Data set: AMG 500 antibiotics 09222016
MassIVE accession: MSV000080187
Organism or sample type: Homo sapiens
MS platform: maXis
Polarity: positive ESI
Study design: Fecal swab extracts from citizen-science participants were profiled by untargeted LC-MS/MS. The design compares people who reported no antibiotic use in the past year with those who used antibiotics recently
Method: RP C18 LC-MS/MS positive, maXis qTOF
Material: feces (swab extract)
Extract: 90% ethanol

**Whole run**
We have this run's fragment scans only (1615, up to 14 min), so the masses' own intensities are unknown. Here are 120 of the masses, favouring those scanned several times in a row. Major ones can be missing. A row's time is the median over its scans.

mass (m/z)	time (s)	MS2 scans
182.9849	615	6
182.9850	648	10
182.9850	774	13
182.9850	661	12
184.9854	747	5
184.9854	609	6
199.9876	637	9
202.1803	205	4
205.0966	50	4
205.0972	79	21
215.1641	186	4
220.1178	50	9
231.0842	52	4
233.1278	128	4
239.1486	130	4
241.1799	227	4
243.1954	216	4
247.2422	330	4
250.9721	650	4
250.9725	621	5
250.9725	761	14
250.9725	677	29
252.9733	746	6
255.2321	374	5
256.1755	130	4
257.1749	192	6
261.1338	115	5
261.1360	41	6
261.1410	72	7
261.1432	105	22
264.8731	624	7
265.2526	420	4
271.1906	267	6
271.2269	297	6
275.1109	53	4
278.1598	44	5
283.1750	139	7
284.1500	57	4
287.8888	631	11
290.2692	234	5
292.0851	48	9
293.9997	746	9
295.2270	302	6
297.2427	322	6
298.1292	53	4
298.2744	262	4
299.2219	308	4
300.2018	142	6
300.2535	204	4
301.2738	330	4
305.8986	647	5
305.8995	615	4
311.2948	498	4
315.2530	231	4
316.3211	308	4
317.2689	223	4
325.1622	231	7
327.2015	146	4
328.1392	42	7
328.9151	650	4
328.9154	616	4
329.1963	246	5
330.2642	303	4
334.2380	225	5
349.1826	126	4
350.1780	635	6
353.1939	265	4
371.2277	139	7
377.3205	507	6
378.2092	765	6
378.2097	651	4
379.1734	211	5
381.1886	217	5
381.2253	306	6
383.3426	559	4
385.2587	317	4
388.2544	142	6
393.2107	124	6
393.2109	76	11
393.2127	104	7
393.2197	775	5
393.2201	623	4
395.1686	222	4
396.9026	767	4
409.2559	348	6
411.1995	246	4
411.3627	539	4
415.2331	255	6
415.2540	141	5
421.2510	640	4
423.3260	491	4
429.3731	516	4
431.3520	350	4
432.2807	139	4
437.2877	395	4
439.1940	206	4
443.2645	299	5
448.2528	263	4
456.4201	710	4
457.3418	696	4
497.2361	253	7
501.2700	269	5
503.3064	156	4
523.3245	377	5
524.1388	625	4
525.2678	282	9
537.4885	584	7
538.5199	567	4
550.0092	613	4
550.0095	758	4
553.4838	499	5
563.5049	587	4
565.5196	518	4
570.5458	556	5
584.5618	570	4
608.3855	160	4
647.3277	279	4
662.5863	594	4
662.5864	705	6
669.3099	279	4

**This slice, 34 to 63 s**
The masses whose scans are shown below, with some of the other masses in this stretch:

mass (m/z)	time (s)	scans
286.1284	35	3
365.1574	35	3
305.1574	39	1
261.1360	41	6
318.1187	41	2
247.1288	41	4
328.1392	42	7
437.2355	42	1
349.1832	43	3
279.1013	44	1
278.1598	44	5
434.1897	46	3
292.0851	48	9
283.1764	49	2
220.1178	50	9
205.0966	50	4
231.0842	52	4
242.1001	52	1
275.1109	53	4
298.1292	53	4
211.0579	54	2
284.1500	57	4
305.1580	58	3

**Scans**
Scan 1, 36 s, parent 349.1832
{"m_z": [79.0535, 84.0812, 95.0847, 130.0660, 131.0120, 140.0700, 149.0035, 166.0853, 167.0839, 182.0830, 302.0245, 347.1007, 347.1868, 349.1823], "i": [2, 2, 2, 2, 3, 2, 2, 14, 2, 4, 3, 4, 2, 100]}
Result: By mass alone: 140.0700 C7H10NO2+, 95.0847 C7H11+, 79.0535 C6H7+.

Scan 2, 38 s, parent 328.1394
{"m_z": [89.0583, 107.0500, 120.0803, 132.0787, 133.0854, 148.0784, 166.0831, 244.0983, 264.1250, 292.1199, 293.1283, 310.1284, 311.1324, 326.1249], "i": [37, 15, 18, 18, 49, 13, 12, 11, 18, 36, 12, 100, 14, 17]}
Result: C15H22NO7+; most likely C15H21NO7 as [M+H]+. No structure assigned.

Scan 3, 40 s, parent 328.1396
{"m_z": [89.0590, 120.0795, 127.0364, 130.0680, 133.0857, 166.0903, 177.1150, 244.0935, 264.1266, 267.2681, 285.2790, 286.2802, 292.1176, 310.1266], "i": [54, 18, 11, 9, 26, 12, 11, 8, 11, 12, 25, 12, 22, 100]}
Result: Best ion formula, uncertain: C15H22NO7+.
Peak assignments: 310.1266 = C15H20NO6+; 292.1176 = C15H18NO5+; 177.1150 = C11H15NO+•; 133.0857 = C6H13O3+; 120.0795 = C8H10N+; 89.0590 = C4H9O2+

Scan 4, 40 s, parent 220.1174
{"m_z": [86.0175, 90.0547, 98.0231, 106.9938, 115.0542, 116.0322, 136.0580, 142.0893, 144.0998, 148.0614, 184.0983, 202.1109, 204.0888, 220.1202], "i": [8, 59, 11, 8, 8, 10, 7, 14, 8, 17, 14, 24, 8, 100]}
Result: By mass alone: 148.0614 C6H6N5+, 115.0542 C9H7+, 90.0547 C3H8NO2+.

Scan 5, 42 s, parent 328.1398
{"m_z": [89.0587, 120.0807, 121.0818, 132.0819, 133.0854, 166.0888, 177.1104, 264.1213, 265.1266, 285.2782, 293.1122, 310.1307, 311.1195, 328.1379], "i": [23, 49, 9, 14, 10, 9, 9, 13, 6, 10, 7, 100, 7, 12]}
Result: Ion formula C15H22NO7+; adduct and structure open.

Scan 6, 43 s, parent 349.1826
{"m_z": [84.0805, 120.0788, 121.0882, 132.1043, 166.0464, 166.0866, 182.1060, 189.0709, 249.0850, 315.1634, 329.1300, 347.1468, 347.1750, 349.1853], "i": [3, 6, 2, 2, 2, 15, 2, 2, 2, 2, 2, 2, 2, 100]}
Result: By mass alone: 84.0805 C5H10N+. Often a marker: 84.0805 (lysine or pipecolate immonium); isomers are possible.

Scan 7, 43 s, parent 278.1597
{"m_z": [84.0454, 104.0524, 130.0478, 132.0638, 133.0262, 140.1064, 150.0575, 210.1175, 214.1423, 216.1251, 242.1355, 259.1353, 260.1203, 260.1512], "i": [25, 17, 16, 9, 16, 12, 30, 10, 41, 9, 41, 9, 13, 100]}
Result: Best ion formula, uncertain: C12H24NO6+.

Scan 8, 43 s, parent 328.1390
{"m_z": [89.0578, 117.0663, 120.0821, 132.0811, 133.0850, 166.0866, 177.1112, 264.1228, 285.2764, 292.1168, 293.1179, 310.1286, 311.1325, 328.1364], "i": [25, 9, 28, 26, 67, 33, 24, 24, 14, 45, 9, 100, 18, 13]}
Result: C15H22NO7+; most likely C15H21NO7 as [M+H]+. No structure assigned.
Peak assignments: 328.1364 = C15H22NO7+ precursor; 292.1168 = C15H18NO5+; 264.1228 = C14H18NO4+; 177.1112 = C8H17O4+; 166.0866 = C9H12NO2+; 133.0850 = C6H13O3+; 132.0811 = C9H10N+

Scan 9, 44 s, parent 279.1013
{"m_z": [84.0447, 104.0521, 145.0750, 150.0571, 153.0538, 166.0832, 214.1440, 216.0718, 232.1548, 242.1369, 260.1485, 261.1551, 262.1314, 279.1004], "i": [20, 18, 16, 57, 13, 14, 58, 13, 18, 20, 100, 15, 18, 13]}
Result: Ion formula C10H19N2O5S+; adduct and structure open. Some main peaks are unassigned, so the spectrum may be mixed.

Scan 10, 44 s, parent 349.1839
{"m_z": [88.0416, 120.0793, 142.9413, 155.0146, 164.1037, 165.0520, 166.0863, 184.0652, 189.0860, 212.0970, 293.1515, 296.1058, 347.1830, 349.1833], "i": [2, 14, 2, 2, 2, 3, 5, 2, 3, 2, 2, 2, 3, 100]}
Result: Unassigned.

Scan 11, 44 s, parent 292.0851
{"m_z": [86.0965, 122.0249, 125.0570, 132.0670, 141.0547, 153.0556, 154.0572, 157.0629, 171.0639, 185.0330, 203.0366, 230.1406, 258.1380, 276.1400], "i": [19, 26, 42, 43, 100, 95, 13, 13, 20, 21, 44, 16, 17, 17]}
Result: Tentatively Hawkinsin, NC(CSC1CC(O)C=CC1(O)CC(=O)O)C(=O)O (C11H17NO6S, [M+H]+).

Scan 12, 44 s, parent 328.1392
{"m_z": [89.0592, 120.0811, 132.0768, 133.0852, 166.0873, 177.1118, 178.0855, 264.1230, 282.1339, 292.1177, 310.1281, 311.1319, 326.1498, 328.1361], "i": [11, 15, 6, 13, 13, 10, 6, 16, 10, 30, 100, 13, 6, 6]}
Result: C15H22NO7+; most likely C15H21NO7 as [M+H]+. No structure assigned.
Peak assignments: 328.1361 = C15H22NO7+ precursor; 310.1281 = C15H20NO6+; 292.1177 = C15H18NO5+; 264.1230 = C14H18NO4+; 178.0855 = C10H12NO2+; 177.1118 = C8H17O4+; 133.0852 = C6H13O3+; 120.0811 = C8H10N+; 89.0592 = C4H9O2+

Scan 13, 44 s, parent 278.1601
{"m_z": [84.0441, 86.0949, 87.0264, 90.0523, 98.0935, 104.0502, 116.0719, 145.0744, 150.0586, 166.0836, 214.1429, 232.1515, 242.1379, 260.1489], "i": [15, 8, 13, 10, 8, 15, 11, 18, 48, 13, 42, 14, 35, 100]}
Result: C12H24NO6+; most likely C12H23NO6 as [M+H]+. No structure assigned.
Peak assignments: 260.1489 = C12H22NO5+; 242.1379 = C12H20NO4+; 214.1429 = C11H20NO3+; 84.0441 = C4H6NO+

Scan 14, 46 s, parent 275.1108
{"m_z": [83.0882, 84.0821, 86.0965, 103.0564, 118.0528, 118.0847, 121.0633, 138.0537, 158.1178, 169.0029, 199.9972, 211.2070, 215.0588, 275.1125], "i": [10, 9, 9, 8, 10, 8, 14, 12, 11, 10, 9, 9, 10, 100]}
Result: By mass alone: 86.0965 C5H12N+. Often a marker: 86.0965 (leucine or isoleucine immonium); isomers are possible.

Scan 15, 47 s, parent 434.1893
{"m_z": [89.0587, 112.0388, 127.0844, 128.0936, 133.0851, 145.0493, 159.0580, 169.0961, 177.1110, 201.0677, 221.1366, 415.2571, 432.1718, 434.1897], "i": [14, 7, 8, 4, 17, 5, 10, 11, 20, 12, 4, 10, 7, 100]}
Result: By mass alone: 145.0493 C6H9O4+, 133.0851 C6H13O3+, 112.0388 C5H6NO2+. Often a marker: 133.0851 (polyethylene glycol unit); isomers are possible.

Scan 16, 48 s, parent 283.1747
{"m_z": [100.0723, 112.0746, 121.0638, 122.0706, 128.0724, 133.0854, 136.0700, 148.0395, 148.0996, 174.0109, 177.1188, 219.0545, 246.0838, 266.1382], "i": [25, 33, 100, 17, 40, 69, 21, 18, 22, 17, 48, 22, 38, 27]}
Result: Best ion formula, uncertain: C12H27O7+. A better scan would help confirm this. Some main peaks are unassigned, so the spectrum may be mixed.

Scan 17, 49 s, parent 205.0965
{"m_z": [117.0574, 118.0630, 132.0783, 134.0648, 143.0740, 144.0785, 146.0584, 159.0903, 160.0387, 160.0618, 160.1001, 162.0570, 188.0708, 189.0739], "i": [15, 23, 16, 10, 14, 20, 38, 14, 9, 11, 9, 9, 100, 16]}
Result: Likely Tryptophan, NC(Cc1c[nH]c2ccccc12)C(=O)O (C11H12N2O2, [M+H]+). Likely class: Indoles and derivatives.
Candidates for C11H12N2O2 [M+H]+, with the chance of each: Tryptophan, NC(Cc1c[nH]c2ccccc12)C(=O)O: 0.88; something else: 0.12
Peak assignments: 188.0708 = C11H10NO2+; 160.0618 = C9H8N2O+•; 160.0387 = C9H6NO2+; 159.0903 = C10H11N2+ tryptophan immonium; 117.0574 = C8H7N+•

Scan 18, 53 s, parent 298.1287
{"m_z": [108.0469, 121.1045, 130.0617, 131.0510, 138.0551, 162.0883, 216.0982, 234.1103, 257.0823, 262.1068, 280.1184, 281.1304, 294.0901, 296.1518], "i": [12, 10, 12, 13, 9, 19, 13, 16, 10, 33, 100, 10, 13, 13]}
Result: Ion formula C14H20NO6+; adduct and structure open.

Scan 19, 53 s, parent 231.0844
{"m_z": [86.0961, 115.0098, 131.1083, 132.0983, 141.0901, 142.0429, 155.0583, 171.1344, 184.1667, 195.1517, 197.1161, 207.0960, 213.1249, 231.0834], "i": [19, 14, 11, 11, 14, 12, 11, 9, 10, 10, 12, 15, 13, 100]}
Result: By mass alone: 141.0901 C8H13O2+.

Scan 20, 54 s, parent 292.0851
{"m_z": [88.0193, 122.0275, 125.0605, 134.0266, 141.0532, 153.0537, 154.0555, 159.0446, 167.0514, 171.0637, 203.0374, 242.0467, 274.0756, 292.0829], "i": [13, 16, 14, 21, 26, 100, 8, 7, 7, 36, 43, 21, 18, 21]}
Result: C11H18NO6S+; most likely C11H17NO6S as [M+H]+. No structure assigned. A better scan would help confirm this.
Candidates for C11H17NO6S [M+H]+, with the chance of each: Hawkinsin, NC(CSC1CC(O)C=CC1(O)CC(=O)O)C(=O)O: 0.40; something else: 0.60
Peak assignments: 292.0829 = C11H18NO6S+ precursor; 242.0467 = C10H12NO4S+; 203.0374 = C8H11O4S+; 171.0637 = C8H11O4+; 167.0514 = C9H11OS+; 153.0537 = C8H9O3+; 141.0532 = C7H9O3+; 134.0266 = C4H8NO2S+; 122.0275 = C3H8NO2S+

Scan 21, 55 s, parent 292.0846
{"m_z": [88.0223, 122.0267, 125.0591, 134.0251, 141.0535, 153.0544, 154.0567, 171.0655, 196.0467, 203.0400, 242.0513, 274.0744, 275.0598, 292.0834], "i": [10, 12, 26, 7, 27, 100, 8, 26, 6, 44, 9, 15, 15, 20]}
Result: C11H18NO6S+; most likely C11H17NO6S as [M+H]+. No structure assigned. Likely class: Carboxylic acids and derivatives.
Peak assignments: 292.0834 = C11H18NO6S+ precursor; 274.0744 = C11H16NO5S+; 203.0400 = C11H9NOS+•; 171.0655 = C8H11O4+; 153.0544 = C8H9O3+; 141.0535 = C7H9O3+; 125.0591 = C7H9O2+; 122.0267 = C3H8NO2S+

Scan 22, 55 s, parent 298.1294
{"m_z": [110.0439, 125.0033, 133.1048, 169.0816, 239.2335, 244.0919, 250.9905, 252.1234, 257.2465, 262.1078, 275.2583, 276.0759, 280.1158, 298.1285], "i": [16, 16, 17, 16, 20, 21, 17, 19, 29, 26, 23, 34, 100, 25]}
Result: Best ion formula, uncertain: C14H20NO6+. A better scan would help confirm this.

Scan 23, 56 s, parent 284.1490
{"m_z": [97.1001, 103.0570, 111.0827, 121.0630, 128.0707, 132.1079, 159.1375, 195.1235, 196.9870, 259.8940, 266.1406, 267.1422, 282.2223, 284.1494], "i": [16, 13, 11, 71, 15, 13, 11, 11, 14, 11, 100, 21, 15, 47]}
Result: By mass alone: 159.1375 C9H19O2+.

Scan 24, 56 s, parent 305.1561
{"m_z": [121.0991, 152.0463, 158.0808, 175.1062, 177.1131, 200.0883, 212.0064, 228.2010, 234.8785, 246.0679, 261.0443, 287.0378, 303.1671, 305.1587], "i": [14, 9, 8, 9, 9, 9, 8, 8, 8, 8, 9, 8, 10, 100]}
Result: By mass alone: 158.0808 C7H12NO3+.

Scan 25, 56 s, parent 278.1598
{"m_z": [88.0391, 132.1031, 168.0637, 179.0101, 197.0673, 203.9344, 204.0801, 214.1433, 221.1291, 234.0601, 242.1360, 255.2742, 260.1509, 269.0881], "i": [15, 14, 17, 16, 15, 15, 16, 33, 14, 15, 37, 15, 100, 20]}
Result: Best ion formula, uncertain: C12H24NO6+. A better scan would help confirm this.

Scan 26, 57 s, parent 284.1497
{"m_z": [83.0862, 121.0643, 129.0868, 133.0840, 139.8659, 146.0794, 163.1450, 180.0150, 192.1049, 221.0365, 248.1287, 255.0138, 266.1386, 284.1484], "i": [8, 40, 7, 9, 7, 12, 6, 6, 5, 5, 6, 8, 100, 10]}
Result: Best ion formula, uncertain: C14H22NO5+.
Peak assignments: 284.1484 = C14H22NO5+ precursor; 266.1386 = C14H20NO4+; 121.0643 = C8H9O+; 83.0862 = C6H11+

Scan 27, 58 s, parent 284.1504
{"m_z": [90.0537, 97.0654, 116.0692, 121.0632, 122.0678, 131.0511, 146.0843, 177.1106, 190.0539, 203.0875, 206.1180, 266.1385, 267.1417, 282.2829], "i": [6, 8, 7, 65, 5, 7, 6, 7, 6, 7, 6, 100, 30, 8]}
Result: Losses from the precursor: H2O to 266.1385.

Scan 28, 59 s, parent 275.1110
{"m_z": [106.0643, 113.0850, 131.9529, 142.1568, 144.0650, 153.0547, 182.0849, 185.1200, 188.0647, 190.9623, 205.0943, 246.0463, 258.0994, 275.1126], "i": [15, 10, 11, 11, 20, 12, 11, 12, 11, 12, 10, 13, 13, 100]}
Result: By mass alone: 144.0650 C6H10NO3+, 106.0643 C7H8N+.

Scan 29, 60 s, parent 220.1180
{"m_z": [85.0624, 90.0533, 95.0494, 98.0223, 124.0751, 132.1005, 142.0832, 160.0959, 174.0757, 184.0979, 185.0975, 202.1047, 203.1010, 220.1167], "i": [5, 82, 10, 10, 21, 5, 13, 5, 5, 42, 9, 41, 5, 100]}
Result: Ion formula C9H18NO5+; adduct and structure open. A better scan would help confirm this.

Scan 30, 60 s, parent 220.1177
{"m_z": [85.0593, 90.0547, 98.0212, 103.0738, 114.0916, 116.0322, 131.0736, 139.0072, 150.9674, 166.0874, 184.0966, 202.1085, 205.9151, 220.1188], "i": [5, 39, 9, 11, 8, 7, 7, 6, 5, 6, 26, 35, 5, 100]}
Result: Losses from the precursor: 2 H2O to 184.0966. By mass alone: 90.0547 C3H8NO2+.

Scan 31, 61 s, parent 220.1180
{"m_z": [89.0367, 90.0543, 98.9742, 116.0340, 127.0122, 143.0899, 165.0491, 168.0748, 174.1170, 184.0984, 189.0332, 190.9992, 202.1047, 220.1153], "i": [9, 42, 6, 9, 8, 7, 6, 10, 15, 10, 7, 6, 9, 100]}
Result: By mass alone: 116.0340 C4H6NO3+, 90.0543 C3H8NO2+.

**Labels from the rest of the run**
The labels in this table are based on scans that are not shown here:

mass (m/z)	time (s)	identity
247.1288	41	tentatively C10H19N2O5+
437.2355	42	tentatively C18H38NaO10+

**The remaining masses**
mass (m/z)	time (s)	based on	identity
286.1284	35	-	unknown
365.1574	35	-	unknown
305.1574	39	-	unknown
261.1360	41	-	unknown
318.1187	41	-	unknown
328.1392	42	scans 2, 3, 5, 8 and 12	probably C15H21NO7 [M+H]+
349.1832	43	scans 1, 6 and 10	unknown
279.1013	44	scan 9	probably C10H19N2O5S+ (the spectrum may be mixed)
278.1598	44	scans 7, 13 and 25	probably C12H23NO6 [M+H]+
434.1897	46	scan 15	unknown
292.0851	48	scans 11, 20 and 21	tentatively Hawkinsin, C11H17NO6S [M+H]+
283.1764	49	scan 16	tentatively C12H27O7+ (the spectrum may be mixed)
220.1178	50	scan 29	probably C9H18NO5+
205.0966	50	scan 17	likely Tryptophan, C11H12N2O2 [M+H]+
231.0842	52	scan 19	unknown
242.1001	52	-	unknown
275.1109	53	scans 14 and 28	unknown
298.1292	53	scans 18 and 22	probably C14H20NO6+
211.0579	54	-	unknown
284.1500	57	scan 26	tentatively C14H22NO5+
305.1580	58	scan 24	unknown